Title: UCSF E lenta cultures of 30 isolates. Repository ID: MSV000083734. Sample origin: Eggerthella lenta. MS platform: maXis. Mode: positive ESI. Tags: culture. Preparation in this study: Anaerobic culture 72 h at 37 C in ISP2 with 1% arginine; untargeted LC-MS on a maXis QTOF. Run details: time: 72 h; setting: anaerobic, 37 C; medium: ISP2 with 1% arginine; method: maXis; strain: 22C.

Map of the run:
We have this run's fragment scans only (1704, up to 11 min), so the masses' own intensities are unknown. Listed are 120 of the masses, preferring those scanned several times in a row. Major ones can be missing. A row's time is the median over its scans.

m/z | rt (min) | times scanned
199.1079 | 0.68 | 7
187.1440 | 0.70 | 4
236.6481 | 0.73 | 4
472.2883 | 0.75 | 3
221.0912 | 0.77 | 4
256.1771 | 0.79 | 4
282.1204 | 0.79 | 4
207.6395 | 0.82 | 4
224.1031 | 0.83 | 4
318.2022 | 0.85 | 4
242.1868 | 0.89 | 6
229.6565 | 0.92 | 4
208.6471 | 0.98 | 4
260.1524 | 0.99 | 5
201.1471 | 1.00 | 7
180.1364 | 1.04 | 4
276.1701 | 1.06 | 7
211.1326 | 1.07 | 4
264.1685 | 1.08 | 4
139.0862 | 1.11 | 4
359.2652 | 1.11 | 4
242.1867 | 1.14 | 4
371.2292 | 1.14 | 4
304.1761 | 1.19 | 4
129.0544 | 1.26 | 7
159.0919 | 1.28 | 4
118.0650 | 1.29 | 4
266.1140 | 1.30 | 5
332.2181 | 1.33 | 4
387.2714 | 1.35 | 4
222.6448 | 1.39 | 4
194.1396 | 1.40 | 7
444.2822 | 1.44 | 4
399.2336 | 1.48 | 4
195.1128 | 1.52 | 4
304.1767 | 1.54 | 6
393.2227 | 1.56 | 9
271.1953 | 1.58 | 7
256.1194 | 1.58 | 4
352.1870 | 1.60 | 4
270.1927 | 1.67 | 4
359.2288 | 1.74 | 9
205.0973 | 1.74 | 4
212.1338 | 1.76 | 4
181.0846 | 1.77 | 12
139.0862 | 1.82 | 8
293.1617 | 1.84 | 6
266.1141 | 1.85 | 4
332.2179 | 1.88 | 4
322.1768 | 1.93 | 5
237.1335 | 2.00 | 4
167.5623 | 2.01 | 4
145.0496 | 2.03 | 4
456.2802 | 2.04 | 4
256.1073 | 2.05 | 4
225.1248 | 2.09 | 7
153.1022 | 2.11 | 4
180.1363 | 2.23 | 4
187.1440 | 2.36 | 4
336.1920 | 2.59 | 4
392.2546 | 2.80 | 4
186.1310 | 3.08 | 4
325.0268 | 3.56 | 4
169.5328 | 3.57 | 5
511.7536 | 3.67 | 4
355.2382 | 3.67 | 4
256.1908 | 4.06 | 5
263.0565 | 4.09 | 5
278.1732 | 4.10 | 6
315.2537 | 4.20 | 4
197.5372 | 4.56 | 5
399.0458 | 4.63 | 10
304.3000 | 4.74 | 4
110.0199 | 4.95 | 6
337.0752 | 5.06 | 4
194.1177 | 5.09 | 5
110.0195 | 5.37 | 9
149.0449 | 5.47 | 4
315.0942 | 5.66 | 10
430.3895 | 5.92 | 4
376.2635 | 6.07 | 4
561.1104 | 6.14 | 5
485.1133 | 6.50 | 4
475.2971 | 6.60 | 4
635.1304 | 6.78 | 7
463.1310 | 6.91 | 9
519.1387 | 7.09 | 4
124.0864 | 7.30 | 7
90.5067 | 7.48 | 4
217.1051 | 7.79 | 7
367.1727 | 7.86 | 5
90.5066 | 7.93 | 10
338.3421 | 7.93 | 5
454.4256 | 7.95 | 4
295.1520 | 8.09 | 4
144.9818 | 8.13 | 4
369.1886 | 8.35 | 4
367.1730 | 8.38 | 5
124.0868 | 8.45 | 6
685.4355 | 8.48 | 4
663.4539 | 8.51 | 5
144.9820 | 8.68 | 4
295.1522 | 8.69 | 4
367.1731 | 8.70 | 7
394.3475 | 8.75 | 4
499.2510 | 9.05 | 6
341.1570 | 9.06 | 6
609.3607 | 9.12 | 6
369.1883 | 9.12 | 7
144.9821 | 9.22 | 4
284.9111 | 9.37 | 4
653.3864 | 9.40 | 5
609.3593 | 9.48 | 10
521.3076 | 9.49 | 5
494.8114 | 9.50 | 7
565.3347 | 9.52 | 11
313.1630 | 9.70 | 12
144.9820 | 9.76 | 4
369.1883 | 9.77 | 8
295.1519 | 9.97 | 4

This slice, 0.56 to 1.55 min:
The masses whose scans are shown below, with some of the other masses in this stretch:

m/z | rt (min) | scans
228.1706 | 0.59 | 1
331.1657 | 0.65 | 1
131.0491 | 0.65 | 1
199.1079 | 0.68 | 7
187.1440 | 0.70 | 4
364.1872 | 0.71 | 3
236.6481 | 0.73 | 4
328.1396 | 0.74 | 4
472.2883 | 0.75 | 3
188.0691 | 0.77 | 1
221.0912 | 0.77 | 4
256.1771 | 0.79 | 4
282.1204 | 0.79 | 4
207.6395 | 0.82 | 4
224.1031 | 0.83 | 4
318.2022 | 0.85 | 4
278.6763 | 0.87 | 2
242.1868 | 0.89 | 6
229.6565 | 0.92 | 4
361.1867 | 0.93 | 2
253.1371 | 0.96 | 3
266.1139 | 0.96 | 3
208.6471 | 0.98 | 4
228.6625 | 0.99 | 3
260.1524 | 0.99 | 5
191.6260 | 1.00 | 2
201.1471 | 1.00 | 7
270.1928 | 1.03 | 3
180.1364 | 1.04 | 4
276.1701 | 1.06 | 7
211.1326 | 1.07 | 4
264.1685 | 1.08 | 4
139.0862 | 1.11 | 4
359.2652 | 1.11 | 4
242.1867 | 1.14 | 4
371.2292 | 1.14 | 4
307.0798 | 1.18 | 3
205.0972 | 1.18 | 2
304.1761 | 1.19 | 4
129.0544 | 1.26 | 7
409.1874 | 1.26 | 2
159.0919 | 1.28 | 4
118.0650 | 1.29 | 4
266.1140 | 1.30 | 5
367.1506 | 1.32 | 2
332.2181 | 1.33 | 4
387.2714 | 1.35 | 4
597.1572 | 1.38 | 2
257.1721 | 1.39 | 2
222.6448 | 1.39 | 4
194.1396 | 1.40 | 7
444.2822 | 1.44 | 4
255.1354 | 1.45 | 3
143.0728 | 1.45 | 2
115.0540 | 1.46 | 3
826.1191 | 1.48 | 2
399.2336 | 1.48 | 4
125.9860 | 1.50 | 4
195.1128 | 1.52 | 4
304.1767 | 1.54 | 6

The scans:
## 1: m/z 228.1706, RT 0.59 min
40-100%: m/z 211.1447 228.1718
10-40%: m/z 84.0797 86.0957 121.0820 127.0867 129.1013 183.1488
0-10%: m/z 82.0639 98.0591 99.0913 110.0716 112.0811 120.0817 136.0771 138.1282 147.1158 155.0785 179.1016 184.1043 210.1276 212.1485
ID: Fragment formulas: 211.1447 C11H19N2O2+, 86.0957 C5H12N+, 84.0797 C5H10N+. C11H22N3O2+; most likely C11H21N3O2 as [M+H]+. No structure assigned.
Ranked candidates for C11H21N3O2 [M+H]+: CC(C)CC1NC(=O)C(CCCN)NC1=O (in silico) (6%) | 3-(4-aminobutyl)-6-propan-2-ylpiperazine-2,5-dione, CC(C)C1NC(=O)C(CCCCN)NC1=O (in silico) (4%) | other (90%)

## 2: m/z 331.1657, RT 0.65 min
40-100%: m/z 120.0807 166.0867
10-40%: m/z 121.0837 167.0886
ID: Assigned ions: 166.0867 C9H12NO2+, 120.0807 C8H10N+. The ion is C18H23N2O4+. Likely class: Carboxylic acids and derivatives.

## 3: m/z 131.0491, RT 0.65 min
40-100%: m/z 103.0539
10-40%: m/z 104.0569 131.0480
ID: The ion is C9H7O+.

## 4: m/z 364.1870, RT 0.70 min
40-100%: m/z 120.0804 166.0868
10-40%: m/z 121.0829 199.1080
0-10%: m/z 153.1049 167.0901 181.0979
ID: C18H26N3O5+; most likely C18H25N3O5 as [M+H]+. No structure assigned.

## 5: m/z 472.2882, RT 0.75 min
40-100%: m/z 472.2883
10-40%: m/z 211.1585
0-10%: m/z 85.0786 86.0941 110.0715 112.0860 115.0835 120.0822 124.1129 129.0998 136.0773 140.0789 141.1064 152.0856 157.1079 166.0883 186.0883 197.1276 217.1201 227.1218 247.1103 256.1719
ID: Fragments with one fitting formula: 157.1079 C6H13N4O+, 124.1129 C8H14N+.

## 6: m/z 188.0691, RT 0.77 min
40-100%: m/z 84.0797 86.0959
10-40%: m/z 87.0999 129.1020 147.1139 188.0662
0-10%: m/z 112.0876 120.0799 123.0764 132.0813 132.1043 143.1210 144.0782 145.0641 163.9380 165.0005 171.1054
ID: Fragments with one fitting formula: 132.0813 C9H10N+, 120.0799 C8H10N+, 84.0797 C5H10N+. Often a marker: 84.0797 (lysine or pipecolate immonium); isomers are possible.

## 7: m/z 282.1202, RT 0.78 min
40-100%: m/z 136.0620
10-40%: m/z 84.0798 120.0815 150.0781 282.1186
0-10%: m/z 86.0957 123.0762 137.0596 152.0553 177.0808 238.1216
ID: Fragment formulas: 150.0781 C6H8N5+, 136.0620 C5H6N5+. C11H16N5O4+; most likely C11H15N5O4 as [M+H]+. No structure assigned.
Ranked candidates for C11H15N5O4 [M+H]+: 3'-O-Methyladenosine, COC1C(CO)OC(n2cnc3c(N)ncnc32)C1O (10%) | 2-(6-aminopurin-9-yl)-4,5-bis(hydroxymethyl)oxolan-3-ol, Nc1ncnc2c1ncn2C1OC(CO)C(CO)C1O (8%) | CC1(O)C(CO)OC(n2cnc3c(N)ncnc32)C1O (5%) | other (77%)

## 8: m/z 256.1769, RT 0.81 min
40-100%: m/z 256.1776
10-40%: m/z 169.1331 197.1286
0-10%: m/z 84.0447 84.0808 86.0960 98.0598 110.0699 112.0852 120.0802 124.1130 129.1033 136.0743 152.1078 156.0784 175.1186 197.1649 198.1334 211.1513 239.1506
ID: Assigned product ions: 197.1286 C10H17N2O2+, 169.1331 C9H17N2O+, 152.1078 C9H14NO+. C11H22N5O2+; most likely C11H21N5O2 as [M+H]+. No structure assigned. Likely class: Carboxylic acids and derivatives.
Ranked candidates for C11H21N5O2 [M+H]+: CC(C)C1NC(=O)C(CCCNC(=N)N)NC1=O (in silico) (18%) | other (82%)

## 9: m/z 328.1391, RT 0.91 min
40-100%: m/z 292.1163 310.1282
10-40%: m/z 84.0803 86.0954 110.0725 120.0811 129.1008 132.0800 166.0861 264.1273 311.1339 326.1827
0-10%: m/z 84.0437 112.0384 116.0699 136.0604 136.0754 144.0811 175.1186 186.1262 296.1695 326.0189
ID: Fragment formulas: 310.1282 C15H20NO6+, 292.1163 C15H18NO5+, 84.0803 C5H10N+. The ion is C15H22NO7+.

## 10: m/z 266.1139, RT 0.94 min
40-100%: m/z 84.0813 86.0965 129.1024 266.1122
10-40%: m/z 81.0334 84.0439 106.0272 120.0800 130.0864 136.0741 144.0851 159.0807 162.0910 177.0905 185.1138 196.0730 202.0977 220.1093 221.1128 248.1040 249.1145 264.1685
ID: Assigned product ions: 248.1040 C12H14N3O3+, 220.1093 C11H14N3O2+, 129.1024 C6H13N2O+, 120.0800 C8H10N+, 86.0965 C5H12N+, 84.0813 C5H10N+. Ion formula probably C12H16N3O4+.

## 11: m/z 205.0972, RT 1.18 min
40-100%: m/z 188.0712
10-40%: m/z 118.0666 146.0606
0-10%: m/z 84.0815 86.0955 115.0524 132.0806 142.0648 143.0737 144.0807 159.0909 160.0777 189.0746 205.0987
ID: Assigned product ions: 188.0712 C11H10NO2+, 146.0606 C9H8NO+. Tentative: Tryptophan (C11H12N2O2, [M+H]+), c1cccc2[nH]cc(CC(N)C(=O)O)c12, or a close isomer. Ambiguous: O=C(O)CNCc1c[nH]c2ccccc12 fits too. Belongs to Organoheterocyclic compounds > Indoles and derivatives.

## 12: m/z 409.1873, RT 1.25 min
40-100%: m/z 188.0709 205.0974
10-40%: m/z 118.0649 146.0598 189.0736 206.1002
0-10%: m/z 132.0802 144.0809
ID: Elutes with scan 11, and the two masses fit one molecule, C11H12N2O2, as [M+H]+ there and [2M+H]+ here. The ion is then C22H25N4O4+.

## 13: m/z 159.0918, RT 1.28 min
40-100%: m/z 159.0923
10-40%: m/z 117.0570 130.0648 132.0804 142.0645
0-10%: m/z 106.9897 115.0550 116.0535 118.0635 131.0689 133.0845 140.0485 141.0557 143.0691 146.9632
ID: Fragment formulas: 142.0645 C10H8N+, 132.0804 C9H10N+, 130.0648 C9H8N+. C10H11N2+; most likely C10H10N2 as [M+H]+. No structure assigned.
Ranked candidates for C10H10N2 [M+H]+: 1,2,3,4-tetrahydropyrrolo[2,3-b]indole, c1ccc2c3c([nH]c2c1)NCC3 (29%) | 4-(1H-pyridin-4-ylidene)-1H-pyridine, C1=CC(=C2C=CNC=C2)C=CN1 (7%) | 3-(aziridin-2-yl)-1H-indole, c1ccc2c(C3CN3)c[nH]c2c1 (5%) | 1,2,3,4-tetrahydropyrrolo[3,4-b]indole, c1ccc2c3c([nH]c2c1)CNC3 (5%) | 2-(1H-indol-3-yl)ethanimine, N=CCc1c[nH]c2ccccc12 (4%) | other (50%)

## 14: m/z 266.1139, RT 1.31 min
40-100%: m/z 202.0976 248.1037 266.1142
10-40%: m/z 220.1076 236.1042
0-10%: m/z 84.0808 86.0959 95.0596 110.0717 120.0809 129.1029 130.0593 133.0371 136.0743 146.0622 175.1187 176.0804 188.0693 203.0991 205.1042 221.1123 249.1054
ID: Assigned product ions: 248.1037 C12H14N3O3+, 236.1042 C11H14N3O3+, 220.1076 C11H14N3O2+, 202.0976 C11H12N3O+, 188.0693 C11H10NO2+, 86.0959 C5H12N+. C12H16N3O4+; most likely C12H15N3O4 as [M+H]+. No structure assigned.

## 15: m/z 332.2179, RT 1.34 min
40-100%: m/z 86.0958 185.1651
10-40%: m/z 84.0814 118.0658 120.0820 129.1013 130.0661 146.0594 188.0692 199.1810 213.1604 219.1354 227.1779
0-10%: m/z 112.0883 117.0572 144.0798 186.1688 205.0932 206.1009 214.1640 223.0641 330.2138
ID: Fragment formulas: 199.1810 C11H23N2O+, 185.1651 C10H21N2O+, 86.0958 C5H12N+, 84.0814 C5H10N+. C15H30N3O5+; most likely C15H29N3O5 as [M+H]+. No structure assigned.

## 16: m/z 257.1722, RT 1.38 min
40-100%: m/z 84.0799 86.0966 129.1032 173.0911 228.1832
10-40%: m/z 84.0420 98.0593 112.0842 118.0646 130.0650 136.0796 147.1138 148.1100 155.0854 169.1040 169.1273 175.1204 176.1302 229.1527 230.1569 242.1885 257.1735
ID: Fragments with one fitting formula: 118.0646 C8H8N+, 86.0966 C5H12N+, 84.0799 C5H10N+. Often a marker: 86.0966 (leucine or isoleucine immonium), 84.0799 (lysine or pipecolate immonium); isomers are possible.

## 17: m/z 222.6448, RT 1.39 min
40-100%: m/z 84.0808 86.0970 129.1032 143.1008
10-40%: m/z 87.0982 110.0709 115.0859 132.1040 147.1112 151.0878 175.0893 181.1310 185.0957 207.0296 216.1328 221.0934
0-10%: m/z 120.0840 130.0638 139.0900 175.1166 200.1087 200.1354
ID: Unknown.

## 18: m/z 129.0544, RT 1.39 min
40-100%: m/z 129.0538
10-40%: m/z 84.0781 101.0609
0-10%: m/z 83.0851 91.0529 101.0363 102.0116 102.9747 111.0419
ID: The ion is C6H9O3+. This scan alone may not settle the call.

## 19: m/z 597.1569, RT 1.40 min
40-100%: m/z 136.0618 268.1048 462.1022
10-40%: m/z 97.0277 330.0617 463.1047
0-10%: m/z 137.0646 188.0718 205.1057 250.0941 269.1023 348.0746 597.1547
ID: Assigned ions: 136.0618 C5H6N5+, 97.0277 C5H5O2+. C20H26N10O10P+; most likely C20H25N10O10P as [M+H]+. No structure assigned. Likely class: Purine nucleotides.
Ranked candidates for C20H25N10O10P [M+H]+: Nc1ncnc2c1ncn2C1OC(COP(=O)(O)OC2C(CO)OC(n3cnc4c(N)ncnc43)C2O)C(O)C1O (46%) | Nc1ncnc2c1ncn2C1OC(COP(=O)(O)OC2C(O)C(CO)OC2n2cnc3c(N)ncnc32)C(O)C1O (18%) | Nc1ncnc2c1ncn2C1OC(COP(=O)(O)OCC2OC(n3cnc4c(N)ncnc43)C(O)C2O)C(O)C1O (3%) | Nc1ncnc2c1ncn2C1OC(CO)C(OP(=O)(O)OC2C(CO)OC(n3cnc4c(N)ncnc43)C2O)C1O (3%) | other (30%)

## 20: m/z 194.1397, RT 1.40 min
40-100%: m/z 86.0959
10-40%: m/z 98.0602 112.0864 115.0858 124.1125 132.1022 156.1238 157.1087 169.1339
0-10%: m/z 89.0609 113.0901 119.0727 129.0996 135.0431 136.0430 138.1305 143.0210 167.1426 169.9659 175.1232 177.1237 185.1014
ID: Ion formula probably C8H20NO4+. This scan alone may not settle the call.

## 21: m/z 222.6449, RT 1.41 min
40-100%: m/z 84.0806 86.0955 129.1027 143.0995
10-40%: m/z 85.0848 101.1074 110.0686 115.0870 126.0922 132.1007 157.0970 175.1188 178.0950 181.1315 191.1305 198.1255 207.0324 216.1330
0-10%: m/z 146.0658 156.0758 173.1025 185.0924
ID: Unassigned.

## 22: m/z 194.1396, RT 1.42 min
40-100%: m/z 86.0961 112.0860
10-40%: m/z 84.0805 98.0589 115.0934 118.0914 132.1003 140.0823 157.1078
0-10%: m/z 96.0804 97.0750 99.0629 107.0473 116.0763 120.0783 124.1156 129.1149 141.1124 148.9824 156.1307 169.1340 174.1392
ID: C9H16N5+; most likely C9H15N5 as [M+H]+. No structure assigned. This scan alone may not settle the call.

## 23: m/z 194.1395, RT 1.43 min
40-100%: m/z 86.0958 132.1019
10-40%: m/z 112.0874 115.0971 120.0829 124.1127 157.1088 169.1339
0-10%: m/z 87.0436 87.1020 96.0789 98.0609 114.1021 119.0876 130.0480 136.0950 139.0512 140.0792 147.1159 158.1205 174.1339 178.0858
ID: Ion formula probably C8H20NO4+. This scan alone may not settle the call.

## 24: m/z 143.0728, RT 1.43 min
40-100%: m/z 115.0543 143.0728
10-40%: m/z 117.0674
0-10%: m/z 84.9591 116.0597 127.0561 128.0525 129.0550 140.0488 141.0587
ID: Fragments with one fitting formula: 115.0543 C9H7+.

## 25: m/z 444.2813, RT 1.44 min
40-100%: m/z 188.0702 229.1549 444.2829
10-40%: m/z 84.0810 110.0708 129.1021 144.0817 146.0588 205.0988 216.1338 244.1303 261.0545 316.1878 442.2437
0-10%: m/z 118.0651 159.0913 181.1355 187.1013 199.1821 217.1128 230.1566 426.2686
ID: Fragments: 229.1549 C11H21N2O3+, 216.1338 C9H18N3O3+, 188.0702 C11H10NO2+, 129.1021 C6H13N2O+, 110.0708 C5H8N3+, 84.0810 C5H10N+. C20H38N5O6+; most likely C20H37N5O6 as [M+H]+. No structure assigned.

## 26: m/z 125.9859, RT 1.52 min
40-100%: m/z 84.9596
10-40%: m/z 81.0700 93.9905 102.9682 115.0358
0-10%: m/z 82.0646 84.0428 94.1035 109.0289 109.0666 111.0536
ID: Likely calcium adduct ion: CaC3H4NO2+.

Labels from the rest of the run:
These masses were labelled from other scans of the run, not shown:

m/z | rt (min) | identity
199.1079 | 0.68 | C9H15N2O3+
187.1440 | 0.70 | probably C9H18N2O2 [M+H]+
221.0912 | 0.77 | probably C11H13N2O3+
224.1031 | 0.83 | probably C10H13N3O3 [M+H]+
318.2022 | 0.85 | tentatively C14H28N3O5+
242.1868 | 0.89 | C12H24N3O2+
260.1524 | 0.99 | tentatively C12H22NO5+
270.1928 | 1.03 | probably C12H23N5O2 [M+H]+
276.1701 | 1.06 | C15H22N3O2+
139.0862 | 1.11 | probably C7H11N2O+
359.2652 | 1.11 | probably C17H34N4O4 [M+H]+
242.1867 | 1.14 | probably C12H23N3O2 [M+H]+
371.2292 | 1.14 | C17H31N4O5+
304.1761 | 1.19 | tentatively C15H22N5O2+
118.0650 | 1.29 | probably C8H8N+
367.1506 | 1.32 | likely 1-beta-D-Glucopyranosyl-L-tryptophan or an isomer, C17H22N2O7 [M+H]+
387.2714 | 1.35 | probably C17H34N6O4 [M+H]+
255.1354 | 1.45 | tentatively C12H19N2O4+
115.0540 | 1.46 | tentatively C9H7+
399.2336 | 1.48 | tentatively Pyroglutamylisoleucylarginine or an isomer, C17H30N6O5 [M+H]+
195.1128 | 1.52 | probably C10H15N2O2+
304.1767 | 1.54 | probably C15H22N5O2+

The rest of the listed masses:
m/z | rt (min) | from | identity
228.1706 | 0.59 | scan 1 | probably C11H21N3O2 [M+H]+
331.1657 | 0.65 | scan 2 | C18H23N2O4+
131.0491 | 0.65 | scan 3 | C9H7O+
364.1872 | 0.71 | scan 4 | probably C18H25N3O5 [M+H]+
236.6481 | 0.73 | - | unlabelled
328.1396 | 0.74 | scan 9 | C15H22NO7+
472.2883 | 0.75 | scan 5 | unlabelled
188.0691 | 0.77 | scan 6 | unlabelled
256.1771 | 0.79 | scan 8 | probably C11H21N5O2 [M+H]+
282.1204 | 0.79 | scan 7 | probably C11H15N5O4 [M+H]+
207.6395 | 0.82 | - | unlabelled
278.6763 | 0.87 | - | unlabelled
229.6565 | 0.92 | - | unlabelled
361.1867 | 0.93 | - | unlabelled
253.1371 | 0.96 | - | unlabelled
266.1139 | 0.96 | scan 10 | tentatively C12H16N3O4+
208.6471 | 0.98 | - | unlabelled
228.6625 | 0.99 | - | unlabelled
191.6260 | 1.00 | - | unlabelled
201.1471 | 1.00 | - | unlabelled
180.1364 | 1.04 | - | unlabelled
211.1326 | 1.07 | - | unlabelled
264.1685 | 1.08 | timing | probably [M+Na]+ of the molecule that gives 242.1867 (C12H23N3O2)
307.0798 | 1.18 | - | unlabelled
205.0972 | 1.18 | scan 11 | tentatively Tryptophan or an isomer, C11H12N2O2 [M+H]+
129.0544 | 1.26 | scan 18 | probably C6H9O3+
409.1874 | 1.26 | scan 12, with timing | probably [2M+H]+ of the molecule that gives 205.0972 (tentatively Tryptophan or an isomer)
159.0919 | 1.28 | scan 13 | probably C10H10N2 [M+H]+
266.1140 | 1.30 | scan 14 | probably C12H15N3O4 [M+H]+
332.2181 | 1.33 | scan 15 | probably C15H29N3O5 [M+H]+
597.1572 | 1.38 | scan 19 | probably C20H25N10O10P [M+H]+
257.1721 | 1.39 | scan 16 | unlabelled
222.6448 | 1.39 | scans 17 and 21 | unlabelled
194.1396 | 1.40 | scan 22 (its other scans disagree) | probably C9H15N5 [M+H]+
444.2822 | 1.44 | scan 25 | probably C20H37N5O6 [M+H]+
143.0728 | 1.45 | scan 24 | unlabelled
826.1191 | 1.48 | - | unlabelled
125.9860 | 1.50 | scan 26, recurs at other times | probably a calcium adduct ion (perhaps background, or a peak's tail)

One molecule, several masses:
- At 1.14 min, 2 masses probably come from one molecule, C12H23N3O2: 242.1867 [M+H]+ and 264.1685 [M+Na]+.
- At 1.18 min, 2 masses probably come from one molecule, tentatively Tryptophan or an isomer (C11H12N2O2): 205.0972 [M+H]+ and 409.1874 [2M+H]+.